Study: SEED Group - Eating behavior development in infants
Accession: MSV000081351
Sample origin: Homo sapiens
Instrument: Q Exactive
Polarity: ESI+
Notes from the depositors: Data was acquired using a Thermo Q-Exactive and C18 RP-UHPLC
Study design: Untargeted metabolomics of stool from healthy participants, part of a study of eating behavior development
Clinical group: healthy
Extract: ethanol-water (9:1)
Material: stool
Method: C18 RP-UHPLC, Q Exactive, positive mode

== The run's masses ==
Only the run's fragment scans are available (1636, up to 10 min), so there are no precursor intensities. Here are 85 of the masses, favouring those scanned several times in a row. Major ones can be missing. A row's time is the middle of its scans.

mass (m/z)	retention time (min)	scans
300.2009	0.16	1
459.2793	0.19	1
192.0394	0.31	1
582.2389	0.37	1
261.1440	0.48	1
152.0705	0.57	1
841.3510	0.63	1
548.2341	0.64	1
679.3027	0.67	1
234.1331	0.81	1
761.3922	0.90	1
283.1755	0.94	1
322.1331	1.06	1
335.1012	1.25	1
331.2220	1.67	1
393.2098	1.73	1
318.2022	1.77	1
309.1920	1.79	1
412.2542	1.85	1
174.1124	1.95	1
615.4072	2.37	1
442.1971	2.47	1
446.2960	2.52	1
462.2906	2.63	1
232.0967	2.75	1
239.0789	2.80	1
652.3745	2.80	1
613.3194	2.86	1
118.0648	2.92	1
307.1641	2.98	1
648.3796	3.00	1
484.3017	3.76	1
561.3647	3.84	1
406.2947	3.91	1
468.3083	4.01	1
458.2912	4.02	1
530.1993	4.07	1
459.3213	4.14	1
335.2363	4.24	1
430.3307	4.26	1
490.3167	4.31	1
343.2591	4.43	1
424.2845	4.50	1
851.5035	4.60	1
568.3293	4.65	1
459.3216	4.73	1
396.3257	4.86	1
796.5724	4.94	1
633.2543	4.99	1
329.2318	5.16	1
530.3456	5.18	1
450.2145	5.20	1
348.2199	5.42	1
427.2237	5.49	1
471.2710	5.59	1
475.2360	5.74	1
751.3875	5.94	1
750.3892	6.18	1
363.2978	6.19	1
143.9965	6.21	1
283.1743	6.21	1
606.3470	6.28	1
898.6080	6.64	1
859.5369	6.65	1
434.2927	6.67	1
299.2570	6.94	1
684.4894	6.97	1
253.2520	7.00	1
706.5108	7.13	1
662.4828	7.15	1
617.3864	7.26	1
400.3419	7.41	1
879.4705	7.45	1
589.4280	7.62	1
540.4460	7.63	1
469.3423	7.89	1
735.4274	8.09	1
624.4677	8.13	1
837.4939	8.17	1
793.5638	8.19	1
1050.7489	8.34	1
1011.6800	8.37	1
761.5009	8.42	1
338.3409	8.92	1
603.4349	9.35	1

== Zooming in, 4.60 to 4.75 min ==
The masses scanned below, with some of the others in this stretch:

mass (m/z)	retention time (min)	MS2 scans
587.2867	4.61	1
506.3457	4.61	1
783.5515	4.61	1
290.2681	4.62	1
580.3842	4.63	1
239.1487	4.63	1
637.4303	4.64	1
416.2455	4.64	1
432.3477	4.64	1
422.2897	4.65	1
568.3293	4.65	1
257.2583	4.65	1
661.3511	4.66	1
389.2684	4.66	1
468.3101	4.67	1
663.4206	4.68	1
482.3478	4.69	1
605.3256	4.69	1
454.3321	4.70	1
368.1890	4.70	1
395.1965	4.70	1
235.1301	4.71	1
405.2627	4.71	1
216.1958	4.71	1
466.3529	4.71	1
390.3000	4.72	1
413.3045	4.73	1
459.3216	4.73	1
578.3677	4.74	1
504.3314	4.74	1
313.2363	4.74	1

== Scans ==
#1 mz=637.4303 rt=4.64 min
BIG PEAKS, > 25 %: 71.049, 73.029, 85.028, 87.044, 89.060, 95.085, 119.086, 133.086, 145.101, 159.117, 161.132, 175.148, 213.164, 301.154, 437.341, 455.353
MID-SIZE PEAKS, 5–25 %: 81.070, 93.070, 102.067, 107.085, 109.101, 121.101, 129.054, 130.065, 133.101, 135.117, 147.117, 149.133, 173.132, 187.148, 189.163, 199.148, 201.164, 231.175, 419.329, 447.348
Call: Small ions: 173.132 C13H17+, 161.132 C12H17+, 159.117 C12H15+, 149.133 C11H17+, 147.117 C11H15+, 145.101 C11H13+, 135.117 C10H15+, 130.065 C9H8N+, 129.054 C6H9O3+, 121.101 C9H13+, 119.086 C9H11+, 109.101 C8H13+, 107.085 C8H11+, 95.085 C7H11+, 93.070 C7H9+, 89.060 C4H9O2+, 87.044 C4H7O2+, 85.028 C4H5O2+, 81.070 C6H9+, 73.029 C3H5O2+, 71.049 C4H7O+. Often a marker: 130.065 (indole methylene), 89.060 (polyethylene glycol unit); isomers are possible.

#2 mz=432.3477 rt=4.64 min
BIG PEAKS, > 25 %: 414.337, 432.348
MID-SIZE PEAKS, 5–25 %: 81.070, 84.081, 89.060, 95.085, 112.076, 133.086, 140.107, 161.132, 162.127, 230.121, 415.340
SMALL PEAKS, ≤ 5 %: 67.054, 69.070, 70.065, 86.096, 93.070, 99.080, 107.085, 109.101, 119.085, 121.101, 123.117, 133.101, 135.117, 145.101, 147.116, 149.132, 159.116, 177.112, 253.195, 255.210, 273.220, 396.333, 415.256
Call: Ion C27H46NO3+, likely [M+H]+ of C27H45NO3; structure open. Class: Steroids and steroid derivatives.
Annotated peaks: m/z 81.070 C6H9+; m/z 84.081 C5H10N+; m/z 95.085 C7H11+; m/z 109.101 C8H13+; m/z 112.076 C6H10NO+; m/z 140.107 C8H14NO+; m/z 161.132 C12H17+; m/z 162.127 C11H16N+; m/z 414.337 C27H44NO2+; m/z 432.348 precursor

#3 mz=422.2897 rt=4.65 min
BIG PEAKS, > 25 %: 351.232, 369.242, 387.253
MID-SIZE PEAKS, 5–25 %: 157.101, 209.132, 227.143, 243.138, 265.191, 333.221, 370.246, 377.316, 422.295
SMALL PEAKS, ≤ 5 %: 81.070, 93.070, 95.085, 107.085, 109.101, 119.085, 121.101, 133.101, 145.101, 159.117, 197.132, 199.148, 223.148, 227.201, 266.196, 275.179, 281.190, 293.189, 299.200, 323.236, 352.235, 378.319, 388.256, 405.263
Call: Tentatively 3a-7,12-diketo-cholanic-acid, CC(CCC(=O)O)C1CCC2C3C(=O)CC4CC(O)CCC4(C)C3CC(=O)C12C or a related isomer (C24H36O5, [M+NH4]+). Class: Steroids and steroid derivatives.
Ranked candidates for C24H36O5 [M+NH4]+: 3a-7,12-diketo-cholanic-acid, CC(CCC(=O)O)C1CCC2C3C(=O)CC4CC(O)CCC4(C)C3CC(=O)C12C, p=0.45; none of these, p=0.55
Annotated peaks: m/z 95.085 C7H11+; m/z 157.101 C12H13+; m/z 209.132 C16H17+; m/z 223.148 C17H19+; m/z 227.143 C16H19O+; m/z 293.189 C21H25O+; m/z 323.236 C23H31O+; m/z 333.221 C24H29O+; m/z 351.232 C24H31O2+; m/z 369.242 C24H33O3+; m/z 387.253 C24H35O4+; m/z 422.295 precursor

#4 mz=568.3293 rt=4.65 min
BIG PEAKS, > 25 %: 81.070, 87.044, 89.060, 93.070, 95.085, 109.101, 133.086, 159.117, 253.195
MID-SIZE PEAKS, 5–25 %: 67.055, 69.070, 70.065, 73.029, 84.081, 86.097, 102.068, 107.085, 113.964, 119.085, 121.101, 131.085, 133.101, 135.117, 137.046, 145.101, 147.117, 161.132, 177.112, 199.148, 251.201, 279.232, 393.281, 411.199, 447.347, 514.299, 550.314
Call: The ion is C30H50NO7S+. This scan alone may not settle the call.
Annotated peaks: m/z 67.055 C5H7+; m/z 69.070 C5H9+; m/z 70.065 C4H8N+; m/z 73.029 C3H5O2+; m/z 81.070 C6H9+; m/z 84.081 C5H10N+; m/z 86.097 C5H12N+; m/z 87.044 C4H7O2+; m/z 93.070 C7H9+; m/z 95.085 C7H11+; m/z 107.085 C8H11+; m/z 109.101 C8H13+; m/z 113.964 C3NO2S+; m/z 119.085 C9H11+; m/z 121.101 C9H13+; m/z 131.085 C10H11+; m/z 135.117 C10H15+; m/z 145.101 C11H13+; m/z 147.117 C11H15+; m/z 159.117 C12H15+; m/z 161.132 C12H17+; m/z 199.148 C15H19+; m/z 251.201 C16H27O2+; m/z 253.195 C19H25+; m/z 279.232 C18H31O2+; m/z 393.281 C24H41O2S+; m/z 447.347 C28H47O4+; m/z 514.299 C30H44NO4S+

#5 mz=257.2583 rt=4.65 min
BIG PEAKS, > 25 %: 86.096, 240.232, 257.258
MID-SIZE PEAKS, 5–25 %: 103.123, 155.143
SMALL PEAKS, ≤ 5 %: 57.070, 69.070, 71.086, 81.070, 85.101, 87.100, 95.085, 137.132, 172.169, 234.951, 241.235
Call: [M+H]+ of C15H32N2O; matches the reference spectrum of CCCCCCCCCC(=O)NCCCCCN.
Annotated peaks: m/z 57.070 C4H9+ (piece *CCCC); m/z 69.070 C5H9+; m/z 71.086 C5H11+ (piece *CCCCC); m/z 81.070 C6H9+; m/z 85.101 C6H13+ (piece *CCCCCC); m/z 86.096 C5H12N+ (piece *CCCCCN); m/z 95.085 C7H11+; m/z 103.123 C5H15N2+ (piece *NCCCCCN); m/z 137.132 C10H17+; m/z 155.143 C10H19O+ (piece *C(=O)CCCCCCCCC); m/z 172.169 C10H22NO+ (piece *NC(=O)CCCCCCCCC); m/z 240.232 C15H30NO+; m/z 257.258 precursor

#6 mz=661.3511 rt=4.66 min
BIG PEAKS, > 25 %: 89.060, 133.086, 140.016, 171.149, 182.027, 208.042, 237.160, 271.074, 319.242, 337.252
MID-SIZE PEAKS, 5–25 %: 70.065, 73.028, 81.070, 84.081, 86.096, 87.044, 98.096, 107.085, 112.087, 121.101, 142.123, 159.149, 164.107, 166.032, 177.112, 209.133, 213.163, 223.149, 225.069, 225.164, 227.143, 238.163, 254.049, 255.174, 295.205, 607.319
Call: Losses from the precursor: 3 H2O to 607.319. Small ions: 171.149 C9H19N2O+, 164.107 C10H14NO+, 159.149 C8H19N2O+, 142.123 C8H16NO+, 121.101 C9H13+, 112.087 C5H10N3+, 107.085 C8H11+, 98.096 C6H12N+, 89.060 C4H9O2+, 87.044 C4H7O2+, 86.096 C5H12N+, 84.081 C5H10N+, 81.070 C6H9+, 73.028 C3H5O2+, 70.065 C4H8N+. Often a marker: 89.060 (polyethylene glycol unit), 70.065 (proline immonium); isomers are possible.

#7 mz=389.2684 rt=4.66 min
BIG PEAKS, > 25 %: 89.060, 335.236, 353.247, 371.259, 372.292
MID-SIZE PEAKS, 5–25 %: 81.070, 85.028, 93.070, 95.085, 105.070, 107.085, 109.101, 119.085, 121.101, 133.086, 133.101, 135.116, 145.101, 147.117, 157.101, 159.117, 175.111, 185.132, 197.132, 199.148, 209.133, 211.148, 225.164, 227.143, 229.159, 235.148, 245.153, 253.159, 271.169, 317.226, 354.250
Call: [M+H-H2O]+ of C24H38O5; best candidate, uncertain: 7-Ketodeoxycholic acid, CC(CCC(=O)O)C1CCC2C3C(=O)CC4CC(O)CCC4(C)C3CC(O)C12C. Class: Steroids and steroid derivatives.
Ranked candidates: 7-Ketodeoxycholic acid, CC(CCC(=O)O)C1CCC2C3C(=O)CC4CC(O)CCC4(C)C3CC(O)C12C as [M+H-H2O]+, p=0.68; CC(CCC(=O)O)C1CCC2C3=CCC4CC(O)CCC4(C)C3=CC(O)C21C as [M+H]+, p=0.04; none of these, p=0.28
Annotated peaks: m/z 81.070 C6H9+; m/z 85.028 C4H5O2+; m/z 93.070 C7H9+; m/z 95.085 C7H11+; m/z 105.070 C8H9+; m/z 107.085 C8H11+; m/z 109.101 C8H13+; m/z 119.085 C9H11+; m/z 121.101 C9H13+; m/z 135.116 C10H15+; m/z 145.101 C11H13+; m/z 147.117 C11H15+; m/z 157.101 C12H13+; m/z 159.117 C12H15+; m/z 175.111 C12H15O+; m/z 185.132 C14H17+; m/z 197.132 C15H17+; m/z 199.148 C15H19+; m/z 209.133 C16H17+; m/z 211.148 C16H19+; m/z 225.164 C17H21+; m/z 227.143 C16H19O+; m/z 229.159 C16H21O+; m/z 245.153 C16H21O2+; m/z 271.169 C18H23O2+; m/z 317.226 C24H29+; m/z 335.236 C24H31O+; m/z 353.247 C24H33O2+; m/z 371.259 C24H35O3+

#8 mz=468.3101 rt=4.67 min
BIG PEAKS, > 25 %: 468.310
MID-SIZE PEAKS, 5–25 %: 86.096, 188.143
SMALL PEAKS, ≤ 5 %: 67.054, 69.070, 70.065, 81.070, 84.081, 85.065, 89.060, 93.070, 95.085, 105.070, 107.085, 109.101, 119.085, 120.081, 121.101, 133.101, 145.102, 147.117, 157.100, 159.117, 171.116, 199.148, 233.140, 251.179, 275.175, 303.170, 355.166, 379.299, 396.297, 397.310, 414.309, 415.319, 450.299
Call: Tentative composition C29H42NO4+.
Annotated peaks: m/z 67.054 C5H7+; m/z 69.070 C5H9+; m/z 70.065 C4H8N+; m/z 81.070 C6H9+; m/z 84.081 C5H10N+; m/z 85.065 C5H9O+; m/z 86.096 C5H12N+; m/z 93.070 C7H9+; m/z 95.085 C7H11+; m/z 105.070 C8H9+; m/z 107.085 C8H11+; m/z 109.101 C8H13+; m/z 119.085 C9H11+; m/z 120.081 C8H10N+; m/z 121.101 C9H13+; m/z 145.102 C11H13+; m/z 147.117 C11H15+; m/z 157.100 C12H13+; m/z 159.117 C12H15+; m/z 171.116 C13H15+; m/z 188.143 C13H18N+; m/z 199.148 C15H19+; m/z 233.140 C14H19NO2+•; m/z 251.179 C19H23+; m/z 379.299 C27H39O+; m/z 397.310 C27H41O2+; m/z 450.299 C29H40NO3+; m/z 468.310 precursor

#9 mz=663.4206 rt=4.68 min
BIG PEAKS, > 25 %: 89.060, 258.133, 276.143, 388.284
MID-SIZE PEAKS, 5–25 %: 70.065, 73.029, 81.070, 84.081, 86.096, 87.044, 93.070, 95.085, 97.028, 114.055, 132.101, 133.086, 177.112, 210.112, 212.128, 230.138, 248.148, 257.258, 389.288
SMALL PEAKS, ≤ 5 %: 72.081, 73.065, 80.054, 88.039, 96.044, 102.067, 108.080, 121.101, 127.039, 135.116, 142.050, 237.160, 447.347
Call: Small ions: 114.055 C5H8NO2+, 97.028 C5H5O2+, 95.085 C7H11+, 93.070 C7H9+, 89.060 C4H9O2+, 87.044 C4H7O2+, 86.096 C5H12N+, 84.081 C5H10N+, 81.070 C6H9+, 73.029 C3H5O2+, 70.065 C4H8N+. Often a marker: 89.060 (polyethylene glycol unit), 86.096 (leucine or isoleucine immonium); isomers are possible. Formula candidates: C36H59N2O9+, score 0.28.

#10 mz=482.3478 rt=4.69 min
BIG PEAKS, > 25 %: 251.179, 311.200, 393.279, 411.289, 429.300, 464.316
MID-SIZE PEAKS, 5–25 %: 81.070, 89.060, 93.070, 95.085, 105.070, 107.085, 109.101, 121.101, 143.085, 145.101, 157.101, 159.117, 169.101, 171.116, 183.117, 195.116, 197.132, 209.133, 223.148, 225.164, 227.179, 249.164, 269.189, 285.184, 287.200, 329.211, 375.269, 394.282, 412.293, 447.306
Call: Ion C27H48NO6+, likely [M+NH4]+ of C27H44O6; structure open.
Annotated peaks: m/z 81.070 C6H9+; m/z 93.070 C7H9+; m/z 95.085 C7H11+; m/z 105.070 C8H9+; m/z 107.085 C8H11+; m/z 109.101 C8H13+; m/z 121.101 C9H13+; m/z 143.085 C11H11+; m/z 145.101 C11H13+; m/z 157.101 C12H13+; m/z 159.117 C12H15+; m/z 169.101 C13H13+; m/z 171.116 C13H15+; m/z 183.117 C14H15+; m/z 195.116 C15H15+; m/z 197.132 C15H17+; m/z 209.133 C16H17+; m/z 223.148 C17H19+; m/z 225.164 C17H21+; m/z 227.179 C17H23+; m/z 249.164 C19H21+; m/z 251.179 C19H23+; m/z 393.279 C27H37O2+; m/z 411.289 C27H39O3+; m/z 429.300 C27H41O4+

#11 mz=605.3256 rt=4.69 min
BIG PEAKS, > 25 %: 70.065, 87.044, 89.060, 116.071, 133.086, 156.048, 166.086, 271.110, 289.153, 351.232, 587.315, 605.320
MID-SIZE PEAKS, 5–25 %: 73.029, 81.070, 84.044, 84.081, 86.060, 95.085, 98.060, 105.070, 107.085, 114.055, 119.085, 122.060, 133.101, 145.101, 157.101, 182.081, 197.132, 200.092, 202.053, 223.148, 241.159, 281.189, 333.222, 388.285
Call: Losses from the precursor: H2O to 587.315. Small ions: 157.101 C12H13+, 145.101 C11H13+, 122.060 C7H8NO+, 119.085 C9H11+, 116.071 C5H10NO2+, 114.055 C5H8NO2+, 107.085 C8H11+, 105.070 C8H9+, 98.060 C5H8NO+, 95.085 C7H11+, 89.060 C4H9O2+, 87.044 C4H7O2+, 86.060 C4H8NO+, 84.081 C5H10N+, 84.044 C4H6NO+, 81.070 C6H9+, 73.029 C3H5O2+, 70.065 C4H8N+. Often a marker: 89.060 (polyethylene glycol unit), 84.081 (lysine or pipecolate immonium), 84.044 (glutamate or glutamine fragment); isomers are possible. Formula candidates: C32H49N2O7S+, score 0.22.

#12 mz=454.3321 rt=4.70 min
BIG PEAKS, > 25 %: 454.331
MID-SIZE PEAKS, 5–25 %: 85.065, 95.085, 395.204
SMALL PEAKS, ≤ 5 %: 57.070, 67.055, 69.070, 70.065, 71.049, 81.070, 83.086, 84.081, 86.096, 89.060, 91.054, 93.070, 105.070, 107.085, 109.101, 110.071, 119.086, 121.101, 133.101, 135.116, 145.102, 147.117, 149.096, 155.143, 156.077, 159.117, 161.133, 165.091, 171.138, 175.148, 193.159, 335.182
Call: Tentative composition C29H44NO3+. This scan alone may not settle the call.
Annotated peaks: m/z 57.070 C4H9+; m/z 67.055 C5H7+; m/z 69.070 C5H9+; m/z 70.065 C4H8N+; m/z 71.049 C4H7O+; m/z 81.070 C6H9+; m/z 83.086 C6H11+; m/z 84.081 C5H10N+; m/z 85.065 C5H9O+; m/z 86.096 C5H12N+; m/z 91.054 C7H7+; m/z 93.070 C7H9+; m/z 95.085 C7H11+; m/z 105.070 C8H9+; m/z 107.085 C8H11+; m/z 109.101 C8H13+; m/z 119.086 C9H11+; m/z 121.101 C9H13+; m/z 135.116 C10H15+; m/z 145.102 C11H13+; m/z 147.117 C11H15+; m/z 149.096 C10H13O+; m/z 155.143 C10H19O+; m/z 159.117 C12H15+; m/z 161.133 C12H17+; m/z 165.091 C10H13O2+; m/z 171.138 C10H19O2+; m/z 175.148 C13H19+; m/z 193.159 C13H21O+; m/z 454.331 precursor

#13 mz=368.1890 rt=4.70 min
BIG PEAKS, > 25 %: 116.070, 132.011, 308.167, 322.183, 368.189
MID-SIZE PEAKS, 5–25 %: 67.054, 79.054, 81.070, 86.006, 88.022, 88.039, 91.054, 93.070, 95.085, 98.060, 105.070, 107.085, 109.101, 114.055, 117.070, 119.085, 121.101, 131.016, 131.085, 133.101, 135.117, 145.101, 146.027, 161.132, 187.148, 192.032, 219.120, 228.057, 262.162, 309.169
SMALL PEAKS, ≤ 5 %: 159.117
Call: Ion C19H30NO4S+, likely [M+H]+ of C19H29NO4S; structure open.
Annotated peaks: m/z 67.054 C5H7+; m/z 79.054 C6H7+; m/z 81.070 C6H9+; m/z 86.006 C3H4NS+; m/z 88.022 C3H6NS+; m/z 88.039 C3H6NO2+; m/z 91.054 C7H7+; m/z 93.070 C7H9+; m/z 95.085 C7H11+; m/z 98.060 C5H8NO+; m/z 105.070 C8H9+; m/z 107.085 C8H11+; m/z 109.101 C8H13+; m/z 114.055 C5H8NO2+; m/z 116.070 C5H10NO2+; m/z 117.070 C9H9+; m/z 119.085 C9H11+; m/z 121.101 C9H13+; m/z 131.016 C5H7O2S+; m/z 131.085 C10H11+; m/z 132.011 C4H6NO2S+; m/z 135.117 C10H15+; m/z 145.101 C11H13+; m/z 146.027 C5H8NO2S+; m/z 159.117 C12H15+; m/z 161.132 C12H17+; m/z 187.148 C14H19+; m/z 192.032 C6H10NO4S+; m/z 219.120 C14H19S+; m/z 262.162 C16H24NS+; m/z 308.167 C17H26NO2S+; m/z 322.183 C18H28NO2S+; m/z 368.189 precursor

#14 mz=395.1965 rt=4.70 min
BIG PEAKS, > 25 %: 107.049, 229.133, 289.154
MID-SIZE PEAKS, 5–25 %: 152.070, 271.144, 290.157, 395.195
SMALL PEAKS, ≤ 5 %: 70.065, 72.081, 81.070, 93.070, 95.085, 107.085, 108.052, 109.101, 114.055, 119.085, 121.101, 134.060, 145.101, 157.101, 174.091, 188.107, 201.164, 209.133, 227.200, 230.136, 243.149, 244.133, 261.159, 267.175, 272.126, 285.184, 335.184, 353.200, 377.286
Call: Ion C23H27N2O4+, likely [M+H]+ of C23H26N2O4; structure open.
Annotated peaks: m/z 107.049 C7H7O+; m/z 152.070 C8H10NO2+; m/z 229.133 C14H17N2O+; m/z 271.144 C16H19N2O2+; m/z 289.154 C16H21N2O3+; m/z 395.195 precursor

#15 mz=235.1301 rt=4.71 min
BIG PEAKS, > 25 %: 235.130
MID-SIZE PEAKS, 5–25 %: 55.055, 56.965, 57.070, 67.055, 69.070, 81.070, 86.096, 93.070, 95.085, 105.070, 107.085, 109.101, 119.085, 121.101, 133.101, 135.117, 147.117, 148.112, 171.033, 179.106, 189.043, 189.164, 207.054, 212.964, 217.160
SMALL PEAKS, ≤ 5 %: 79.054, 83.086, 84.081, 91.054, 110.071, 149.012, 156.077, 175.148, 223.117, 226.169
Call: Small ions: 135.117 C10H15+, 121.101 C9H13+, 110.071 C5H8N3+, 109.101 C8H13+, 107.085 C8H11+, 95.085 C7H11+, 93.070 C7H9+, 86.096 C5H12N+, 84.081 C5H10N+, 83.086 C6H11+, 81.070 C6H9+, 79.054 C6H7+, 69.070 C5H9+, 67.055 C5H7+, 57.070 C4H9+, 55.055 C4H7+. Often a marker: 110.071 (histidine immonium), 86.096 (leucine or isoleucine immonium), 84.081 (lysine or pipecolate immonium); isomers are possible.

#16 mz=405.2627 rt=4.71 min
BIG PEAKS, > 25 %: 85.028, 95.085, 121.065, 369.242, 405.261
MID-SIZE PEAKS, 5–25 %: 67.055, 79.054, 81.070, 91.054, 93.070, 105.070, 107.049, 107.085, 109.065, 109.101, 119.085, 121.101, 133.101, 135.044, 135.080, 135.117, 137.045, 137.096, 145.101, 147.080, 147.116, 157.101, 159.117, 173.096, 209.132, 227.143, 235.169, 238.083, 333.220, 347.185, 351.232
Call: Appears at about the same time as scan 3, and together they fit one molecule, C24H36O5, as [M+NH4]+ there and [M+H]+ here. So this ion is probably C24H37O5+.
Annotated peaks: m/z 67.055 C5H7+; m/z 79.054 C6H7+; m/z 81.070 C6H9+; m/z 85.028 C4H5O2+; m/z 91.054 C7H7+; m/z 93.070 C7H9+; m/z 95.085 C7H11+; m/z 105.070 C8H9+; m/z 107.049 C7H7O+; m/z 107.085 C8H11+; m/z 109.065 C7H9O+; m/z 109.101 C8H13+; m/z 119.085 C9H11+; m/z 121.065 C8H9O+; m/z 121.101 C9H13+; m/z 135.044 C8H7O2+; m/z 135.080 C9H11O+; m/z 135.117 C10H15+; m/z 137.096 C9H13O+; m/z 145.101 C11H13+; m/z 147.080 C10H11O+; m/z 147.116 C11H15+; m/z 157.101 C12H13+; m/z 159.117 C12H15+; m/z 173.096 C12H13O+; m/z 209.132 C16H17+; m/z 227.143 C16H19O+; m/z 235.169 C15H23O2+; m/z 238.083 C12H14O5+•; m/z 333.220 C24H29O+; m/z 347.185 C20H27O5+; m/z 351.232 C24H31O2+; m/z 369.242 C24H33O3+; m/z 405.261 precursor

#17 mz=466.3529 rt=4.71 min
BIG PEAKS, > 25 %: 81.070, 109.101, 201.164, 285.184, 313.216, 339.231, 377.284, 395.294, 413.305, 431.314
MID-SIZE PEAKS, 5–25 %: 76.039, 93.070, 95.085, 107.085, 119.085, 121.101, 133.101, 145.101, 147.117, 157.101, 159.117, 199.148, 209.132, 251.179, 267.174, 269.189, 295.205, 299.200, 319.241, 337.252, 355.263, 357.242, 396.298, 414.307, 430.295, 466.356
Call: Ion C27H48NO5+, likely [M+H]+ of C27H47NO5; structure open. Class: Steroids and steroid derivatives.
Ranked candidates: CC(CCC(=O)O)C1CCC2C3C(O)CC4CC(NCCCO)CCC4(C)C3CC(O)C12C as [M+H]+, p=0.14; C=CCC1C(O)C2C(CC(O)C3(C)C(C(C)CCC(=O)O)CCC23)C2(C)CCC(O)CC12 as [M+NH4]+, p=0.03; none of these, p=0.83
Annotated peaks: m/z 76.039 C2H6NO2+; m/z 81.070 C6H9+; m/z 93.070 C7H9+; m/z 95.085 C7H11+; m/z 107.085 C8H11+; m/z 109.101 C8H13+; m/z 119.085 C9H11+; m/z 121.101 C9H13+; m/z 145.101 C11H13+; m/z 147.117 C11H15+; m/z 157.101 C12H13+; m/z 159.117 C12H15+; m/z 199.148 C15H19+; m/z 201.164 C15H21+; m/z 209.132 C16H17+; m/z 251.179 C19H23+; m/z 319.241 C24H31+; m/z 337.252 C24H33O+; m/z 355.263 C24H35O2+; m/z 377.284 C27H37O+; m/z 395.294 C27H39O2+; m/z 413.305 C27H41O3+; m/z 431.314 C27H43O4+; m/z 466.356 precursor

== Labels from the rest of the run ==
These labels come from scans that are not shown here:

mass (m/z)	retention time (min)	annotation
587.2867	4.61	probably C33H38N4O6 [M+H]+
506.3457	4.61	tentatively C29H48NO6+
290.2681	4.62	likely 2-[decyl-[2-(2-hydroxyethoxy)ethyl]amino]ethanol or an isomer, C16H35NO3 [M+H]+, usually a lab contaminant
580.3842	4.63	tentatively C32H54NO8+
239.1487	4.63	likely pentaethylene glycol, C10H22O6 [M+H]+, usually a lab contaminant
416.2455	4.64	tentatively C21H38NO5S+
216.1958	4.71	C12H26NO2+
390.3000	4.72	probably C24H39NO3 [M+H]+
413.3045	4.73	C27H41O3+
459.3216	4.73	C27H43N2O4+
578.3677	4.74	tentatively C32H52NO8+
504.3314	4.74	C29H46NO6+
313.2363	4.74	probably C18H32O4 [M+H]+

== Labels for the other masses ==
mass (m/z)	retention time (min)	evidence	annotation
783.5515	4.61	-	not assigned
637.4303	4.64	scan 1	not assigned
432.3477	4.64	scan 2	probably C27H45NO3 [M+H]+
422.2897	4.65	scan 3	tentatively 3a-7,12-diketo-cholanic-acid or an isomer, C24H36O5 [M+NH4]+
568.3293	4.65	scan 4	probably C30H50NO7S+
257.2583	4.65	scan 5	putatively CCCCCCCCCC(=O)NCCCCCN, C15H32N2O [M+H]+
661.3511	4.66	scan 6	not assigned
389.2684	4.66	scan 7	tentatively 7-Ketodeoxycholic acid, C24H38O5 [M+H-H2O]+
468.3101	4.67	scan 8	tentatively C29H42NO4+
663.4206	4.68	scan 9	not assigned
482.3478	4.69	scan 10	probably C27H44O6 [M+NH4]+
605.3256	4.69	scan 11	not assigned
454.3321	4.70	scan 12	tentatively C29H44NO3+
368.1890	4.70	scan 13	probably C19H29NO4S [M+H]+
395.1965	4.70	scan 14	probably C23H26N2O4 [M+H]+
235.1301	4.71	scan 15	not assigned
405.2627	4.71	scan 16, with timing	probably [M+H]+ of the molecule that gives 422.2897 (tentatively 3a-7,12-diketo-cholanic-acid or an isomer)
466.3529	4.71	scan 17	probably C27H47NO5 [M+H]+

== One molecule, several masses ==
- At 4.65 min, 2 masses probably come from one molecule, tentatively 3a-7,12-diketo-cholanic-acid or an isomer (C24H36O5): 422.2897 [M+NH4]+ and 405.2627 [M+H]+.